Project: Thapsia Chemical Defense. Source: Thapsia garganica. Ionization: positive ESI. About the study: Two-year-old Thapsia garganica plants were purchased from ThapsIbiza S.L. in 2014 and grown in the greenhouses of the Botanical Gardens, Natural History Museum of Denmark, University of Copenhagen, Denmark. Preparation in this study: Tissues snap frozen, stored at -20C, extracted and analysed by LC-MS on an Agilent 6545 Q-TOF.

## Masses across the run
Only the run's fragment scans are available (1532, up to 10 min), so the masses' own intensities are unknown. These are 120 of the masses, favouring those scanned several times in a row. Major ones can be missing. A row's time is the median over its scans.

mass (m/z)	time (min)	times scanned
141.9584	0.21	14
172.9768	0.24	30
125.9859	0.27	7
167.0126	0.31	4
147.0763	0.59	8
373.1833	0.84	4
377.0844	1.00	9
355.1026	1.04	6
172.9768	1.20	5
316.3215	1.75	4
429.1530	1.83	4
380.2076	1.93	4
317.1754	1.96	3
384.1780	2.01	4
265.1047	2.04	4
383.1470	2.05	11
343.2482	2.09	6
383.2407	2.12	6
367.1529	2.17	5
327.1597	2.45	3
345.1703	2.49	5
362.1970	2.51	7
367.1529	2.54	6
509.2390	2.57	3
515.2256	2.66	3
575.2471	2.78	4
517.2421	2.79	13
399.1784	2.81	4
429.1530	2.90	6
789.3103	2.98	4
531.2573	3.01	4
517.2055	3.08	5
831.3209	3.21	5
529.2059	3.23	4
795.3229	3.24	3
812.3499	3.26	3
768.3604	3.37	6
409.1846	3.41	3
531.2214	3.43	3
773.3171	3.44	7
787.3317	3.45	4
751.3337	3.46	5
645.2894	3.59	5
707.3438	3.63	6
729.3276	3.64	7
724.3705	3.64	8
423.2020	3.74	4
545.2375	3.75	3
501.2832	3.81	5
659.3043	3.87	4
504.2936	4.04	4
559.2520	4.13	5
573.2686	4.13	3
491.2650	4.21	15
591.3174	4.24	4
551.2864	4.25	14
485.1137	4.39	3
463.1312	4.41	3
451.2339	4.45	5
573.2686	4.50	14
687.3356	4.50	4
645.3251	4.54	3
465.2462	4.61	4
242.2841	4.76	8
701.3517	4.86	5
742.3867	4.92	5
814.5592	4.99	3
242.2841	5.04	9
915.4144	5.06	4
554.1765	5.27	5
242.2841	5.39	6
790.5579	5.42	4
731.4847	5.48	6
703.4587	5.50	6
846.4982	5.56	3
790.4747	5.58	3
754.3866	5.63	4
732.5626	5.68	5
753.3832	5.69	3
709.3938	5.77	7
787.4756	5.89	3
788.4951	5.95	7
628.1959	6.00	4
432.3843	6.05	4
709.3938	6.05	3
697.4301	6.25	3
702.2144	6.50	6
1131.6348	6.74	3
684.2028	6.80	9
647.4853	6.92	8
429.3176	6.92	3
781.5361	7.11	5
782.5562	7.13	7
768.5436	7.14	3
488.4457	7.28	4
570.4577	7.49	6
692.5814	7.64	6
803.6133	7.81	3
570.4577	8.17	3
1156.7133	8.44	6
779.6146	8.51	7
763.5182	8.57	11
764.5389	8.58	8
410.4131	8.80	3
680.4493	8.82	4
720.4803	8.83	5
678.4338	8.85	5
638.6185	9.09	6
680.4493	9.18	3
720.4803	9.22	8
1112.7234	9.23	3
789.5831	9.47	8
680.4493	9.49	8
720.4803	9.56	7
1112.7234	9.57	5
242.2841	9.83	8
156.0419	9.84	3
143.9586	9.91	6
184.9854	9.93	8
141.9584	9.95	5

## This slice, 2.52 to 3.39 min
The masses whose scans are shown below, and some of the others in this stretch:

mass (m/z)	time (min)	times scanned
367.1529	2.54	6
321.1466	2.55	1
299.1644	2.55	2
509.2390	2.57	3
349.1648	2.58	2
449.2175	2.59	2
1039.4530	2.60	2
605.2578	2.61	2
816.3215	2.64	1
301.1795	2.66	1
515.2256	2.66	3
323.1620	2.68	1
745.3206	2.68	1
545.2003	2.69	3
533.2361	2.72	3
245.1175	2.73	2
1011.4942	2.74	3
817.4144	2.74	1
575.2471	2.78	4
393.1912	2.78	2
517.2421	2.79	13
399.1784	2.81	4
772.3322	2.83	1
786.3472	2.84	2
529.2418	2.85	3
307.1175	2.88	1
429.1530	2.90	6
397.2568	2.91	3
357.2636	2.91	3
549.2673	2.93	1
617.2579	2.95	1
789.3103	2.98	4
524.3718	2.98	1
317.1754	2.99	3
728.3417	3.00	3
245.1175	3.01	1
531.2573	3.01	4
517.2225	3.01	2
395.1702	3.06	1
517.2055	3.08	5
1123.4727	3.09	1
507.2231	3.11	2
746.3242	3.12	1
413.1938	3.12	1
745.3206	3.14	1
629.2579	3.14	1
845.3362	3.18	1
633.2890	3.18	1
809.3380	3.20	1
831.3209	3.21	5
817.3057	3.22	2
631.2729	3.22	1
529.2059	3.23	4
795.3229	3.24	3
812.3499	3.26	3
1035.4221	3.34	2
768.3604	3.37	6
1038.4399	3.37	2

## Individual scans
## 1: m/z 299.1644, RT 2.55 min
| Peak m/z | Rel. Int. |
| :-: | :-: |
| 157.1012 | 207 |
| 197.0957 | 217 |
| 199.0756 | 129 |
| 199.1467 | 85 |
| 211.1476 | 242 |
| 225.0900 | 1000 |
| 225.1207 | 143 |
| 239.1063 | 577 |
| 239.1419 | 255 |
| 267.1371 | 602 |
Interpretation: Likely formula C19H22O3 ([M+H]+, ion C19H23O3+).
Fragment ions:
157.1012 C12H13+
197.0957 C14H13O+
199.0756 C13H11O2+
199.1467 C15H19+
211.1476 C16H19+ (C3H4O3 lost)
225.0900 C15H13O2+ (C4H10O lost)
239.1063 C16H15O2+ (C3H8O lost)
239.1419 C17H19O+ (C2H4O2 lost)
267.1371 C18H19O2+ (CH4O lost)
Candidates for C19H22O3 [M+H]+, with the chance of each:
19% Deoxyneocryptotanshinone, CC(C)C1=C(O)c2ccc3c(c2C(=O)C1=O)CCCC3(C)C
3% methyl 2,5-dimethyl-4-(4-propoxyphenyl)benzoate, CCCOc1ccc(-c2cc(C)c(C(=O)OC)cc2C)cc1
78% other

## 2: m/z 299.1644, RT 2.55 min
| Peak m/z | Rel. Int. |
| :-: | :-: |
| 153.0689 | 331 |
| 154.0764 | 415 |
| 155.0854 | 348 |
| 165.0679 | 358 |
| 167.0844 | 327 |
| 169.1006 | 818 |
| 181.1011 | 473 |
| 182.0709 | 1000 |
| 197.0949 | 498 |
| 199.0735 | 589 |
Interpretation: The ion is C19H23O3+.
Fragment ions:
153.0689 C12H9+
154.0764 C12H10+•
155.0854 C12H11+
167.0844 C13H11+
169.1006 C13H13+
181.1011 C14H13+
182.0709 C13H10O+•
197.0949 C14H13O+
199.0735 C13H11O2+

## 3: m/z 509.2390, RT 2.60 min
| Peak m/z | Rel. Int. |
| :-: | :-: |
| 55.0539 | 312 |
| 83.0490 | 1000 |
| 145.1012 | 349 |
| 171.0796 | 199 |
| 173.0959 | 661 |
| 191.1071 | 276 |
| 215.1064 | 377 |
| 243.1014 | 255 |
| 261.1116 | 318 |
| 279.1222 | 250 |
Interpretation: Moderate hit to Nortrilobolide, CC=C(C)C(=O)OC1CC2C(=C1C)C1OC(=O)C(C)(O)C1(O)C(OC(=O)CCC)CC2(C)OC(C)=O; C26H36O10 as [M+H]+. The formula is firmer than the structure. Compound class: Organic acids and derivatives / Carboxylic acids and derivatives.
Fragment ions:
83.0490 C5H7O+
145.1012 C11H13+
171.0796 C12H11O+
173.0959 C12H13O+
191.1071 C12H15O2+
215.1064 C14H15O2+
243.1014 C15H15O3+
261.1116 C15H17O4+
279.1222 C15H19O5+

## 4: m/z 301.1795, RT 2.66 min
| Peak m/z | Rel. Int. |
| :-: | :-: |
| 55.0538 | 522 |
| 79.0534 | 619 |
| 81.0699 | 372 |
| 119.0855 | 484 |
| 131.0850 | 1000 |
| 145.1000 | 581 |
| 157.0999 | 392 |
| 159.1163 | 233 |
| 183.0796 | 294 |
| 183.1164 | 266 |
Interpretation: Likely formula C19H24O3 ([M+H]+, ion C19H25O3+).
Fragment ions:
55.0538 C4H7+
79.0534 C6H7+
81.0699 C6H9+
119.0855 C9H11+
131.0850 C10H11+
145.1000 C11H13+
157.0999 C12H13+
159.1163 C12H15+
183.0796 C13H11O+
183.1164 C14H15+

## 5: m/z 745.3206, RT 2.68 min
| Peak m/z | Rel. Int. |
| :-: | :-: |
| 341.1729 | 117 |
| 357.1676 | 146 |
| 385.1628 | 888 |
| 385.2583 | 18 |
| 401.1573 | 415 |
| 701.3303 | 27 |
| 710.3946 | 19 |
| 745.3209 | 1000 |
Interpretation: Formula candidates: C42H49O12+, score 0.24.

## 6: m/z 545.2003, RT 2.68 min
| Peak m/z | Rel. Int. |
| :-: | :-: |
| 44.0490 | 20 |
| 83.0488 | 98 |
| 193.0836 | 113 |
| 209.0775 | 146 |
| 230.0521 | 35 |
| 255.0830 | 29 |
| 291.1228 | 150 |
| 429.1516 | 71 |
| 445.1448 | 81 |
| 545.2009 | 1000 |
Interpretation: Likely formula C26H34O11 ([M+Na]+, ion C26H34NaO11+). Likely class: Benzodioxoles.
Fragment ions:
83.0488 C5H7O+
193.0836 C9H14NaO3+
209.0775 C9H14NaO4+
255.0830 C10H16NaO6+
291.1228 C16H19O5+
545.2009 C26H34NaO11+ precursor
Candidates for C26H34O11 [M+Na]+, with the chance of each:
43% CC=C(C)C(=O)OC(c1cc(OC)c2c(c1)OCO2)C(C)OC(=O)C(C)(O)C(C)OC(=O)C1(C)OC1C
6% COc1cc(C(OC(=O)C(C)(O)C(C)OC(=O)C=C(C)C)C(C)OC(=O)C2(C)OC2C)cc2c1OCO2
5% CC=C(C)C(=O)OC(C)C(C)(O)C(=O)OC(c1cc(OC)c2c(c1)OCO2)C(C)OC(=O)C1(C)OC1C
46% other

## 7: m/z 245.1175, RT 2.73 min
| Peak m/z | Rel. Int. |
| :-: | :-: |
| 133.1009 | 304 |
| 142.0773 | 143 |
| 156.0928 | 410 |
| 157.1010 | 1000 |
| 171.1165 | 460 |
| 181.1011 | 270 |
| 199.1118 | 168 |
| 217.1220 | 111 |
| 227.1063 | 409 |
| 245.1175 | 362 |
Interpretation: The ion is C15H17O3+.
Fragment ions:
133.1009 C10H13+
142.0773 C11H10+•
156.0928 C12H12+•
157.1010 C12H13+ (C3H4O3 lost)
171.1165 C13H15+ (C2H2O3 lost)
181.1011 C14H13+ (CH2O2 + H2O lost)
199.1118 C14H15O+ (CH2O2 lost)
217.1220 C14H17O2+ (CO lost)
227.1063 C15H15O2+ (H2O lost)
245.1175 C15H17O3+ precursor

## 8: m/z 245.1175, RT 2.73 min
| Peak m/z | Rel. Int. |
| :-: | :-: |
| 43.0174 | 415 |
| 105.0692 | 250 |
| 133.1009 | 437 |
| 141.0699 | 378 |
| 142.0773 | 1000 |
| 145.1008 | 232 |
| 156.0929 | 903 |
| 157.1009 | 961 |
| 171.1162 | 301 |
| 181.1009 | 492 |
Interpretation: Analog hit: Pterosin A | Cc1cc2c(c(C)c1CCO)C(=O)C(C)(CO)C2 | [M+H]+ | delta -4.0313 | -H4. (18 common, 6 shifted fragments) That gives C15H16O3 ([M+H]+). The link is tentative.
Fragment ions:
105.0692 C8H9+
133.1009 C10H13+
141.0699 C11H9+
142.0773 C11H10+•
145.1008 C11H13+
156.0929 C12H12+•
157.1009 C12H13+ (C3H4O3 lost)
171.1162 C13H15+ (C2H2O3 lost)
181.1009 C14H13+ (CH2O2 + H2O lost)

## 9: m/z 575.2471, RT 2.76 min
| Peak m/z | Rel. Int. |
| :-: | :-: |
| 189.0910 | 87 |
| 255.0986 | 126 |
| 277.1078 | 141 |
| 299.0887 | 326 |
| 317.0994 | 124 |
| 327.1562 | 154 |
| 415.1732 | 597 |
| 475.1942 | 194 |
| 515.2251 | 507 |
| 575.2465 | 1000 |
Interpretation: Likely formula C28H40O11 ([M+Na]+, ion C28H40NaO11+). Likely class: Carboxylic acids and derivatives.
Fragment ions:
189.0910 C12H13O2+
255.0986 C14H16NaO3+
277.1078 C15H17O5+
575.2465 C28H40NaO11+ precursor
Candidates for C28H40O11 [M+Na]+, with the chance of each:
38% CC=C(C)C(=O)OC1C(C)=C2C(C1OC(=O)CCCCC)C(C)(OC(C)=O)CC(O)C1(O)C2OC(=O)C1(C)O
62% other

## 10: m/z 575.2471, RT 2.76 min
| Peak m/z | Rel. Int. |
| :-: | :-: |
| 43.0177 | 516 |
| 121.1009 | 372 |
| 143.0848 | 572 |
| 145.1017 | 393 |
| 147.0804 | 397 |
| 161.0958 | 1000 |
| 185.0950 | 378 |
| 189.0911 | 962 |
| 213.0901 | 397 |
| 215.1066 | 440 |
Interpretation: Likely formula C28H40O11 ([M+Na]+, ion C28H40NaO11+). Another ion of the same compound would help confirm this.
Fragment ions:
43.0177 C2H3O+
121.1009 C9H13+
143.0848 C11H11+
145.1017 C11H13+
147.0804 C10H11O+
161.0958 C11H13O+
185.0950 C13H13O+
189.0911 C12H13O2+
213.0901 C14H13O2+
215.1066 C14H15O2+

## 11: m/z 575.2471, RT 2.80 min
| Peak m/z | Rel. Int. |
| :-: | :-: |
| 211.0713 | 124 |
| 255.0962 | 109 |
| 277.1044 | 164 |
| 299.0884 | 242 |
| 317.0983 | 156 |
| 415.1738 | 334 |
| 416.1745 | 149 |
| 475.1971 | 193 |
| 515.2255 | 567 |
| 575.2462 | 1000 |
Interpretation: Likely formula C28H40O11 ([M+Na]+, ion C28H40NaO11+). Likely class: Carboxylic acids and derivatives.
Fragment ions:
211.0713 C12H12NaO2+
317.0983 C15H18NaO6+
475.1971 C25H31O9+
575.2462 C28H40NaO11+ precursor
Candidates for C28H40O11 [M+Na]+, with the chance of each:
38% CC=C(C)C(=O)OC1C(C)=C2C(C1OC(=O)CCCCC)C(C)(OC(C)=O)CC(O)C1(O)C2OC(=O)C1(C)O
62% other

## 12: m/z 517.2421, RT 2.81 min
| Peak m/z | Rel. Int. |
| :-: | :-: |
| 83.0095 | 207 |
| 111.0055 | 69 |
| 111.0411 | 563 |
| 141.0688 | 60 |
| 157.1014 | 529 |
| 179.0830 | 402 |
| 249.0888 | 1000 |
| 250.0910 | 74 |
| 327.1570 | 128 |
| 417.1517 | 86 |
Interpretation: Best ion formula, uncertain: C28H37O9+. A better scan would help confirm this.
Fragment ions:
141.0688 C11H9+
157.1014 C12H13+
249.0888 C17H13O2+
327.1570 C20H23O4+
417.1517 C22H25O8+

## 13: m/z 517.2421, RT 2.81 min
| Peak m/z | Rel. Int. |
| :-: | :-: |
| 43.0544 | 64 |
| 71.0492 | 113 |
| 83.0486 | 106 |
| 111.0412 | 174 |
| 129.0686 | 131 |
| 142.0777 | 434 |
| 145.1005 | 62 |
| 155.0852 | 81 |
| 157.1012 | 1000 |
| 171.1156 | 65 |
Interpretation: Likely formula C26H38O9 ([M+Na]+, ion C26H38NaO9+). Likely class: Prenol lipids. Another ion of the same compound would help confirm this.
Fragment ions:
43.0544 C3H7+
71.0492 C4H7O+
83.0486 C5H7O+
111.0412 C4H8NaO2+
129.0686 C10H9+
142.0777 C11H10+•
145.1005 C11H13+
155.0852 C12H11+
157.1012 C12H13+
171.1156 C13H15+

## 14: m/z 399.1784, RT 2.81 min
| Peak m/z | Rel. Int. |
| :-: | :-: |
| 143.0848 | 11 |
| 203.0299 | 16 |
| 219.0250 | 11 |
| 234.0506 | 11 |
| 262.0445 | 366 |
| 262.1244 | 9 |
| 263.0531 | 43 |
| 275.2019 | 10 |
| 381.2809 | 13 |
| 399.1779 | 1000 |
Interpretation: Best ion formula, uncertain: C21H28NaO6+.
Fragment ions:
203.0299 C9H8NaO4+
399.1779 C21H28NaO6+ precursor

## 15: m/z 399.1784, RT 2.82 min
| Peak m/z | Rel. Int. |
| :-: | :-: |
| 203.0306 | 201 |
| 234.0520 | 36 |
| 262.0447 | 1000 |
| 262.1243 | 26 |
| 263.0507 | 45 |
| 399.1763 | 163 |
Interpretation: Best ion formula, uncertain: C21H28NaO6+.
Fragment ions:
203.0306 C9H8NaO4+
399.1763 C21H28NaO6+ precursor

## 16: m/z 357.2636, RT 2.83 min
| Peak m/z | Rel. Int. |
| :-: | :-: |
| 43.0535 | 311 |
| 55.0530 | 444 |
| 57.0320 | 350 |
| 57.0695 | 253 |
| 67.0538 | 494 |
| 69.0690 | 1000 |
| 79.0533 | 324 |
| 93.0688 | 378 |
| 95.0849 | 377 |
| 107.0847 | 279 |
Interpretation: Best ion formula, uncertain: C20H37O5+.
Fragment ions:
43.0535 C3H7+
55.0530 C4H7+
57.0695 C4H9+
67.0538 C5H7+
69.0690 C5H9+
79.0533 C6H7+
93.0688 C7H9+
95.0849 C7H11+
107.0847 C8H11+

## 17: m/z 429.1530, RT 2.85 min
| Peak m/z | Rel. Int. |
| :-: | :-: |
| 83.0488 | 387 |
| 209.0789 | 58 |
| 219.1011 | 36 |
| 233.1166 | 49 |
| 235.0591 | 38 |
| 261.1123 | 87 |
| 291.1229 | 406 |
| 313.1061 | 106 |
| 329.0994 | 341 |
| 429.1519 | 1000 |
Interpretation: Likely formula C21H26O8 ([M+Na]+, ion C21H26NaO8+).
Fragment ions:
83.0488 C5H7O+
219.1011 C13H15O3+
233.1166 C14H17O3+
235.0591 C12H11O5+
261.1123 C15H17O4+
291.1229 C16H19O5+
313.1061 C18H17O5+
429.1519 C21H26NaO8+ precursor

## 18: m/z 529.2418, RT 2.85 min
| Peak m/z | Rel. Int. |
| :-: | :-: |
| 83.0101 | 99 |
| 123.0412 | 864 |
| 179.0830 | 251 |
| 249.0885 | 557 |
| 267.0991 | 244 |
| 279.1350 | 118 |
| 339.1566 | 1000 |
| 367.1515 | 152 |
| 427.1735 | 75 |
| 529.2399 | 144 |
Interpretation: Best ion formula, uncertain: C27H38NaO9+.
Fragment ions:
83.0101 C2H4NaO2+
123.0412 C5H8NaO2+
367.1515 C20H24NaO5+
529.2399 C27H38NaO9+ precursor
Candidates for C27H38O9 [M+Na]+, with the chance of each:
21% CC=C(C)C(=O)OC1C=C(C)C2C3OC(=O)C(C)(O)C3C(OC(=O)C(C)CC)CC(C)(OC(C)=O)C12
79% other

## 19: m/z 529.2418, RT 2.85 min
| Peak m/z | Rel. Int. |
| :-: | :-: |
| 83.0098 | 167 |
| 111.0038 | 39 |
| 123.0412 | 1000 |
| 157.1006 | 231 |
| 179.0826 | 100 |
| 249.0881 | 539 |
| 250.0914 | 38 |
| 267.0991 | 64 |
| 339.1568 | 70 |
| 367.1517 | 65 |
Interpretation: Best ion formula, uncertain: C27H38NaO9+.
Fragment ions:
83.0098 C2H4NaO2+
123.0412 C5H8NaO2+
157.1006 C12H13+
249.0881 C15H14NaO2+
367.1517 C20H24NaO5+
Candidates for C27H38O9 [M+Na]+, with the chance of each:
21% CC=C(C)C(=O)OC1C=C(C)C2C3OC(=O)C(C)(O)C3C(OC(=O)C(C)CC)CC(C)(OC(C)=O)C12
79% other

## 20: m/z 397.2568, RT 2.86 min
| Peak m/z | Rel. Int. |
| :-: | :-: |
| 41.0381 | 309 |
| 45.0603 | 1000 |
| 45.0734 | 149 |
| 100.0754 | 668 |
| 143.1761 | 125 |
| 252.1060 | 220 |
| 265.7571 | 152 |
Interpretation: Best ion formula, uncertain: C22H37O6+. A better scan would help confirm this. Much of the strong signal is not assigned to this ion.

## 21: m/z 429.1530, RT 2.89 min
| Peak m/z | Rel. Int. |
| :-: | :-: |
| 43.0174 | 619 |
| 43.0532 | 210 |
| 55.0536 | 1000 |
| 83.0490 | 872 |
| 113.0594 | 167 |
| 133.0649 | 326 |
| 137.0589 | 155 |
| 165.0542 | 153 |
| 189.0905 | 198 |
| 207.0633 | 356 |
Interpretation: Likely formula C21H26O8 ([M+Na]+, ion C21H26NaO8+). A better scan would help confirm this.
Fragment ions:
43.0174 C2H3O+
43.0532 C3H7+
55.0536 C4H7+
83.0490 C5H7O+
113.0594 C6H9O2+
133.0649 C9H9O+
137.0589 C8H9O2+
165.0542 C9H9O3+
189.0905 C12H13O2+

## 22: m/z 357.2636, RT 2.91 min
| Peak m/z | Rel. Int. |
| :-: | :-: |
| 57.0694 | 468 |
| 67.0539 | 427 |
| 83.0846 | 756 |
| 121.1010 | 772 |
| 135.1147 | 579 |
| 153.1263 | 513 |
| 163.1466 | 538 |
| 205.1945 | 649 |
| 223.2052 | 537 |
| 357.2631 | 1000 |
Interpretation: Likely formula C20H36O5 ([M+H]+, ion C20H37O5+).
Fragment ions:
57.0694 C4H9+
67.0539 C5H7+
83.0846 C6H11+
121.1010 C9H13+
153.1263 C10H17O+
163.1466 C12H19+
205.1945 C15H25+
223.2052 C15H27O+
357.2631 C20H37O5+ precursor

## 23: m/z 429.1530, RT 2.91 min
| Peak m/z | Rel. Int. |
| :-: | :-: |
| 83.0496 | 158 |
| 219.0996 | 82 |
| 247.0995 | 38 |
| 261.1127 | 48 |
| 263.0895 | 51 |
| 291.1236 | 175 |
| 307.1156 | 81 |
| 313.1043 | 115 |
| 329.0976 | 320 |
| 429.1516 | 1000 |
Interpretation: Likely formula C21H26O8 ([M+Na]+, ion C21H26NaO8+).
Fragment ions:
83.0496 C5H7O+
261.1127 C15H17O4+
291.1236 C16H19O5+
329.0976 C16H18NaO6+
429.1516 C21H26NaO8+ precursor

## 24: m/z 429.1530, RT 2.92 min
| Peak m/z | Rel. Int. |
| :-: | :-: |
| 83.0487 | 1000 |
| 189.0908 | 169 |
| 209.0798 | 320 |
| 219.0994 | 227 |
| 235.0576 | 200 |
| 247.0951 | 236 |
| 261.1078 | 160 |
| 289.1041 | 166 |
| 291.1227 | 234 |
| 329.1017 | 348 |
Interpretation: Likely formula C21H26O8 ([M+Na]+, ion C21H26NaO8+).
Fragment ions:
83.0487 C5H7O+
189.0908 C12H13O2+
209.0798 C11H13O4+
247.0951 C14H15O4+
261.1078 C13H18NaO4+
291.1227 C16H19O5+
329.1017 C18H17O6+

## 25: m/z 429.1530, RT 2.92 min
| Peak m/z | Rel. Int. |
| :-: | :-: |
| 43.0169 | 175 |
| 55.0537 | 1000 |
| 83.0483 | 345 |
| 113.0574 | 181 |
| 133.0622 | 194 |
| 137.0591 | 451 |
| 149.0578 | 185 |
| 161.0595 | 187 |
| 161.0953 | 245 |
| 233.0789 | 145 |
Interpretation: Likely formula C21H26O8 ([M+Na]+, ion C21H26NaO8+). A better scan would help confirm this.
Fragment ions:
43.0169 C2H3O+
55.0537 C4H7+
83.0483 C5H7O+
113.0574 C4H10NaO2+
133.0622 C7H10NaO+
137.0591 C8H9O2+
149.0578 C7H10NaO2+
161.0595 C10H9O2+
161.0953 C11H13O+

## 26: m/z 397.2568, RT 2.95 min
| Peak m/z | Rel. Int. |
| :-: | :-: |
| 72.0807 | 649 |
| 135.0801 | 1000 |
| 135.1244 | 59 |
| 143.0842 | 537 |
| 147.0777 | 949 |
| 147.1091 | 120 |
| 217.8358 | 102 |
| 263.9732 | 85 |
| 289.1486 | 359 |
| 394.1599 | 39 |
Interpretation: Best ion formula, uncertain: C22H37O6+. A better scan would help confirm this. Much of the strong signal is not assigned to this ion.

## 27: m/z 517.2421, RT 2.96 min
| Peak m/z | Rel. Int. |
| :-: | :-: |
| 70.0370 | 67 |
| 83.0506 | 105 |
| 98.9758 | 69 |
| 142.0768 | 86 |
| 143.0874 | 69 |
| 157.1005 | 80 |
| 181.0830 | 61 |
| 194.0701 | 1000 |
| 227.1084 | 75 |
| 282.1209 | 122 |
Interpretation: Best ion formula, uncertain: C28H37O9+. A better scan would help confirm this. Much of the strong signal is not assigned to this ion.

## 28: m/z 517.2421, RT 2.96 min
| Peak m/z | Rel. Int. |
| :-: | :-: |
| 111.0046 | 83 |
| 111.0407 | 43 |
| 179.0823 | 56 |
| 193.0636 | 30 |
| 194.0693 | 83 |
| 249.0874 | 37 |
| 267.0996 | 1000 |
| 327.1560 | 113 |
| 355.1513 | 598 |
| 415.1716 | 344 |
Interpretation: Best ion formula, uncertain: C28H37O9+. A better scan would help confirm this.
Fragment ions:
267.0996 C17H15O3+
327.1560 C20H23O4+
355.1513 C21H23O5+
415.1716 C23H27O7+

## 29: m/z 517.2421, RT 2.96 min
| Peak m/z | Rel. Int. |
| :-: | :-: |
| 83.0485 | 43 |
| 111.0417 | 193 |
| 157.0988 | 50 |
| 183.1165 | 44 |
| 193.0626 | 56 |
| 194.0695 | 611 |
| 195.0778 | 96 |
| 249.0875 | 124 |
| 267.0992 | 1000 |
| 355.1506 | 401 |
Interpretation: Best ion formula, uncertain: C28H37O9+. A better scan would help confirm this.
Fragment ions:
83.0485 C5H7O+
183.1165 C14H15+
267.0992 C17H15O3+
355.1506 C21H23O5+

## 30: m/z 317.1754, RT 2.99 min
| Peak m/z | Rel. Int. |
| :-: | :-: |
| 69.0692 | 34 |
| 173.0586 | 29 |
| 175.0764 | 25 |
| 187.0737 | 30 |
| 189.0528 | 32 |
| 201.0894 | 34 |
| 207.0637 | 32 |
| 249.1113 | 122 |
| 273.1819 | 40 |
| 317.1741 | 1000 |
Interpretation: Likely formula C19H24O4 ([M+H]+, ion C19H25O4+).
Fragment ions:
69.0692 C5H9+
173.0586 C11H9O2+
187.0737 C12H11O2+
189.0528 C11H9O3+
201.0894 C13H13O2+
207.0637 C11H11O4+
249.1113 C14H17O4+ (C5H8 lost)
317.1741 C19H25O4+ precursor

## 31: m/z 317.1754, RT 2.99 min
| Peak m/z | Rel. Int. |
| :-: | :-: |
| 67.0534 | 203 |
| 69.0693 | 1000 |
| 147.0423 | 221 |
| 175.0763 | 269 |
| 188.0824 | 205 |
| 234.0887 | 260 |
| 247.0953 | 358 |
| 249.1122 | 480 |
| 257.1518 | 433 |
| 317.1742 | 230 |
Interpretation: Best ion formula, uncertain: C19H25O4+.
Fragment ions:
67.0534 C5H7+
69.0693 C5H9+
188.0824 C12H12O2+•
234.0887 C13H14O4+•
247.0953 C14H15O4+ (C5H10 lost)
249.1122 C14H17O4+ (C5H8 lost)
257.1518 C17H21O2+ (C2H4O2 lost)
317.1742 C19H25O4+ precursor
Candidates for C19H24O4 [M+H]+, with the chance of each:
14% CCOC(=O)C12C=CC(=O)C(O)=C1CC=C(CCC=C(C)C)C2
10% CCOC(=O)C12C=CC(=O)C(O)=C1CC(CCC=C(C)C)=CC2
9% COC(=O)Cc1cc(O)cc2c1OC(C)(CCC=C(C)C)C=C2
67% other

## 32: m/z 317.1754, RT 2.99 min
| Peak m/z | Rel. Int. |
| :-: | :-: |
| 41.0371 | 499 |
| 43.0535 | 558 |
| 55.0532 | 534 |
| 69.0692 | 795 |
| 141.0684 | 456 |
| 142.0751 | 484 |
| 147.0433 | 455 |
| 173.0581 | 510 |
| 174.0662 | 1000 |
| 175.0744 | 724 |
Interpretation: Best ion formula, uncertain: C19H25O4+.
Fragment ions:
43.0535 C3H7+
55.0532 C4H7+
69.0692 C5H9+
141.0684 C11H9+
147.0433 C9H7O2+
173.0581 C11H9O2+
174.0662 C11H10O2+•
175.0744 C11H11O2+

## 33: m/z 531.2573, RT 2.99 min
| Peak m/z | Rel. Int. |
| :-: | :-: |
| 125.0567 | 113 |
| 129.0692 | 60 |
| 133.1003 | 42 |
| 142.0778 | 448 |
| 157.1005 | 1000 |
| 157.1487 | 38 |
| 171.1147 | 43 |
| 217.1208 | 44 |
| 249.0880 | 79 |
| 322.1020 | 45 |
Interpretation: Likely formula C27H40O9 ([M+Na]+, ion C27H40NaO9+). Another ion of the same compound would help confirm this.
Fragment ions:
125.0567 C5H10NaO2+
129.0692 C10H9+
133.1003 C10H13+
142.0778 C11H10+•
157.1005 C12H13+
217.1208 C14H17O2+
249.0880 C15H14NaO2+

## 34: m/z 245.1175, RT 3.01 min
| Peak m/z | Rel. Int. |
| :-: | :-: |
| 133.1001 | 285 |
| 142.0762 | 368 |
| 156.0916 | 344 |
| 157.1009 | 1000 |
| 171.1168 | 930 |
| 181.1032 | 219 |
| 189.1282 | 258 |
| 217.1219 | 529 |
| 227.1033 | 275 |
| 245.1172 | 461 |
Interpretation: Likely formula C15H16O3 ([M+H]+, ion C15H17O3+).
Fragment ions:
133.1001 C10H13+
142.0762 C11H10+•
157.1009 C12H13+ (C3H4O3 lost)
171.1168 C13H15+ (C2H2O3 lost)
217.1219 C14H17O2+ (CO lost)
245.1172 C15H17O3+ precursor

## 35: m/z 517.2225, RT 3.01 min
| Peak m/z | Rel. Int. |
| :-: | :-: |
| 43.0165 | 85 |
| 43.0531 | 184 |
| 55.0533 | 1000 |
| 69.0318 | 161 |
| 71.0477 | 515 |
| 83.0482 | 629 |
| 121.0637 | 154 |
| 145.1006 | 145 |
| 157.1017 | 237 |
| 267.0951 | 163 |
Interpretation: Fragments with one fitting formula: 157.1017 C12H13+, 145.1006 C11H13+, 55.0533 C4H7+, 43.0531 C3H7+, 43.0165 C2H3O+.

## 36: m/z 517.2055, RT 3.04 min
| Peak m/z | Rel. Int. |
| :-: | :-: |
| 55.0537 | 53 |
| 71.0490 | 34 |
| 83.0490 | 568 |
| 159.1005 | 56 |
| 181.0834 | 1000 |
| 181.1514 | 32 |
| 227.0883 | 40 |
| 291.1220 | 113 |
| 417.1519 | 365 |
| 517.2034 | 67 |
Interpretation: Likely formula C25H34O10 ([M+Na]+, ion C25H34NaO10+).
Fragment ions:
55.0537 C4H7+
83.0490 C5H7O+
159.1005 C8H15O3+
181.0834 C8H14NaO3+
291.1220 C16H19O5+
517.2034 C25H34NaO10+ precursor
Candidates for C25H34O10 [M+Na]+, with the chance of each:
48% CC=C(C)C(=O)OC(c1cc(OC)c2c(c1)OCO2)C(C)OC(=O)C(C)(O)C(C)OC(=O)CCC
9% CC=C(C)C(=O)OC(c1cc(OC)c2c(c1)OCO2)C(C)OC(=O)C(O)C(C)OC(=O)CC(C)C
3% COc1cc(C(OC(=O)C=C(C)C)C(C)OC(=O)C(O)C(C)OC(=O)CC(C)C)cc2c1OCO2
40% other

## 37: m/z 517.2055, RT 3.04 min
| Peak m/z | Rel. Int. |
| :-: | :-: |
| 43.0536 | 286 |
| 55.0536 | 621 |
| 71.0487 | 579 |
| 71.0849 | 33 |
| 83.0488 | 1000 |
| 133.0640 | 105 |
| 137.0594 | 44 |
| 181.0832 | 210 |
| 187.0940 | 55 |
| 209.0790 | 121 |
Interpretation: [M+Na]+ of C25H34O10; best candidate, uncertain: CC=C(C)C(=O)OC(c1cc(OC)c2c(c1)OCO2)C(C)OC(=O)C(C)(O)C(C)OC(=O)CCC.
Fragment ions:
43.0536 C3H7+
55.0536 C4H7+
71.0487 C4H7O+
83.0488 C5H7O+
133.0640 C9H9O+
137.0594 C8H9O2+
181.0832 C8H14NaO3+
187.0940 C7H16NaO4+
Candidates for C25H34O10 [M+Na]+, with the chance of each:
57% CC=C(C)C(=O)OC(c1cc(OC)c2c(c1)OCO2)C(C)OC(=O)C(C)(O)C(C)OC(=O)CCC
43% other

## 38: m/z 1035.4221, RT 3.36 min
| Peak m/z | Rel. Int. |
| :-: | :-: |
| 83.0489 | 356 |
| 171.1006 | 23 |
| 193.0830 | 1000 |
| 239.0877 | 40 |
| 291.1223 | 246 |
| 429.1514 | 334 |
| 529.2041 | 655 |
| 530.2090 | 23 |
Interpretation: The ion is C52H68NaO20+. Likely class: Benzodioxoles.
Fragment ions:
83.0489 C5H7O+
193.0830 C9H14NaO3+
239.0877 C10H16NaO5+
291.1223 C16H19O5+

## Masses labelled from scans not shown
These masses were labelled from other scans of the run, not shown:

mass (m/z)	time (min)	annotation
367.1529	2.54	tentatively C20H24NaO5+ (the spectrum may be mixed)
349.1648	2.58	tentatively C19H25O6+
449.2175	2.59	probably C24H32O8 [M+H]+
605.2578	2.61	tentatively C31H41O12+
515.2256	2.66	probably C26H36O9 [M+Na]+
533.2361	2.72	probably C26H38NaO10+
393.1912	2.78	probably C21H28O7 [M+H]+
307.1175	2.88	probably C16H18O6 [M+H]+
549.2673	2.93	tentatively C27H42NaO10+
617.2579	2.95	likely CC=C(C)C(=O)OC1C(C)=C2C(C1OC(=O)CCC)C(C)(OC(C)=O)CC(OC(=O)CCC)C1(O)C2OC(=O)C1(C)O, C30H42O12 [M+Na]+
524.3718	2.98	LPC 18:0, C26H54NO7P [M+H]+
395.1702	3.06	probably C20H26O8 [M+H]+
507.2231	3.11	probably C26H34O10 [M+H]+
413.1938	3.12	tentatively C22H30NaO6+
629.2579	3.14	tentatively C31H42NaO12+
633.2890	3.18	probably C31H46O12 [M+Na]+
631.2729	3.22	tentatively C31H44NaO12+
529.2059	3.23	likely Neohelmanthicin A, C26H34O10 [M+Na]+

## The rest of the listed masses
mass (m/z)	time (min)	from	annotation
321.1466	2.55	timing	probably [M+Na]+ of the molecule that gives 299.1644 (C19H22O3)
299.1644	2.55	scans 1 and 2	probably C19H22O3 [M+H]+
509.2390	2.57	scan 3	tentatively Nortrilobolide or an isomer, C26H36O10 [M+H]+
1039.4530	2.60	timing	probably [2M+Na]+ of the molecule that gives 509.2390 (tentatively Nortrilobolide or an isomer)
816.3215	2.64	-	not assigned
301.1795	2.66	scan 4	probably C19H24O3 [M+H]+
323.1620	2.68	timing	probably [M+Na]+ of the molecule that gives 301.1795 (C19H24O3)
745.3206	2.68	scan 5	not assigned
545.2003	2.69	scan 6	probably C26H34O11 [M+Na]+
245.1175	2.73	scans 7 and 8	probably C15H16O3 [M+H]+
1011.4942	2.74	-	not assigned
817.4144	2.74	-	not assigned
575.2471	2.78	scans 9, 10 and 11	probably C28H40O11 [M+Na]+
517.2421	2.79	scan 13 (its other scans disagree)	probably C26H38O9 [M+Na]+
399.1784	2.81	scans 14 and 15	tentatively C21H28NaO6+
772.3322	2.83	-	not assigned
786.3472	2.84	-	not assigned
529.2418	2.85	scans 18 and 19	tentatively C27H38NaO9+
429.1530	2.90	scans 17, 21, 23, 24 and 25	probably C21H26O8 [M+Na]+
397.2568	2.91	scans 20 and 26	tentatively C22H37O6+ (the spectrum may be mixed)
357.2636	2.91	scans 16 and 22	probably C20H36O5 [M+H]+
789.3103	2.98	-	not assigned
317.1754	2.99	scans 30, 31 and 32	probably C19H24O4 [M+H]+
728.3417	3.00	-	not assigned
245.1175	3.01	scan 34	probably C15H16O3 [M+H]+
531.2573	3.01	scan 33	probably C27H40O9 [M+Na]+
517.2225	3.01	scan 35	not assigned
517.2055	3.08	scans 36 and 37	tentatively CC=C(C)C(=O)OC(c1cc(OC)c2c(c1)OCO2)C(C)OC(=O)C(C)(O)C(C)OC(=O)CCC, C25H34O10 [M+Na]+
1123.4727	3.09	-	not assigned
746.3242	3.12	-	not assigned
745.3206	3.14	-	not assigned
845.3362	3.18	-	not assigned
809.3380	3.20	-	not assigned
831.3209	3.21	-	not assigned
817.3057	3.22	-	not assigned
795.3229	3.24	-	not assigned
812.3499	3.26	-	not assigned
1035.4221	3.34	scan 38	C52H68NaO20+
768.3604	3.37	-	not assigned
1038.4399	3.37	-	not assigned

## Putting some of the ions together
- At 2.55 min, 2 masses probably come from one molecule, C19H22O3: 299.1644 [M+H]+ and 321.1466 [M+Na]+.
- At 2.57 min, 2 masses probably come from one molecule, tentatively Nortrilobolide or an isomer (C26H36O10): 509.2390 [M+H]+ and 1039.4530 [2M+Na]+.
- At 2.66 min, 2 masses probably come from one molecule, C19H24O3: 301.1795 [M+H]+ and 323.1620 [M+Na]+.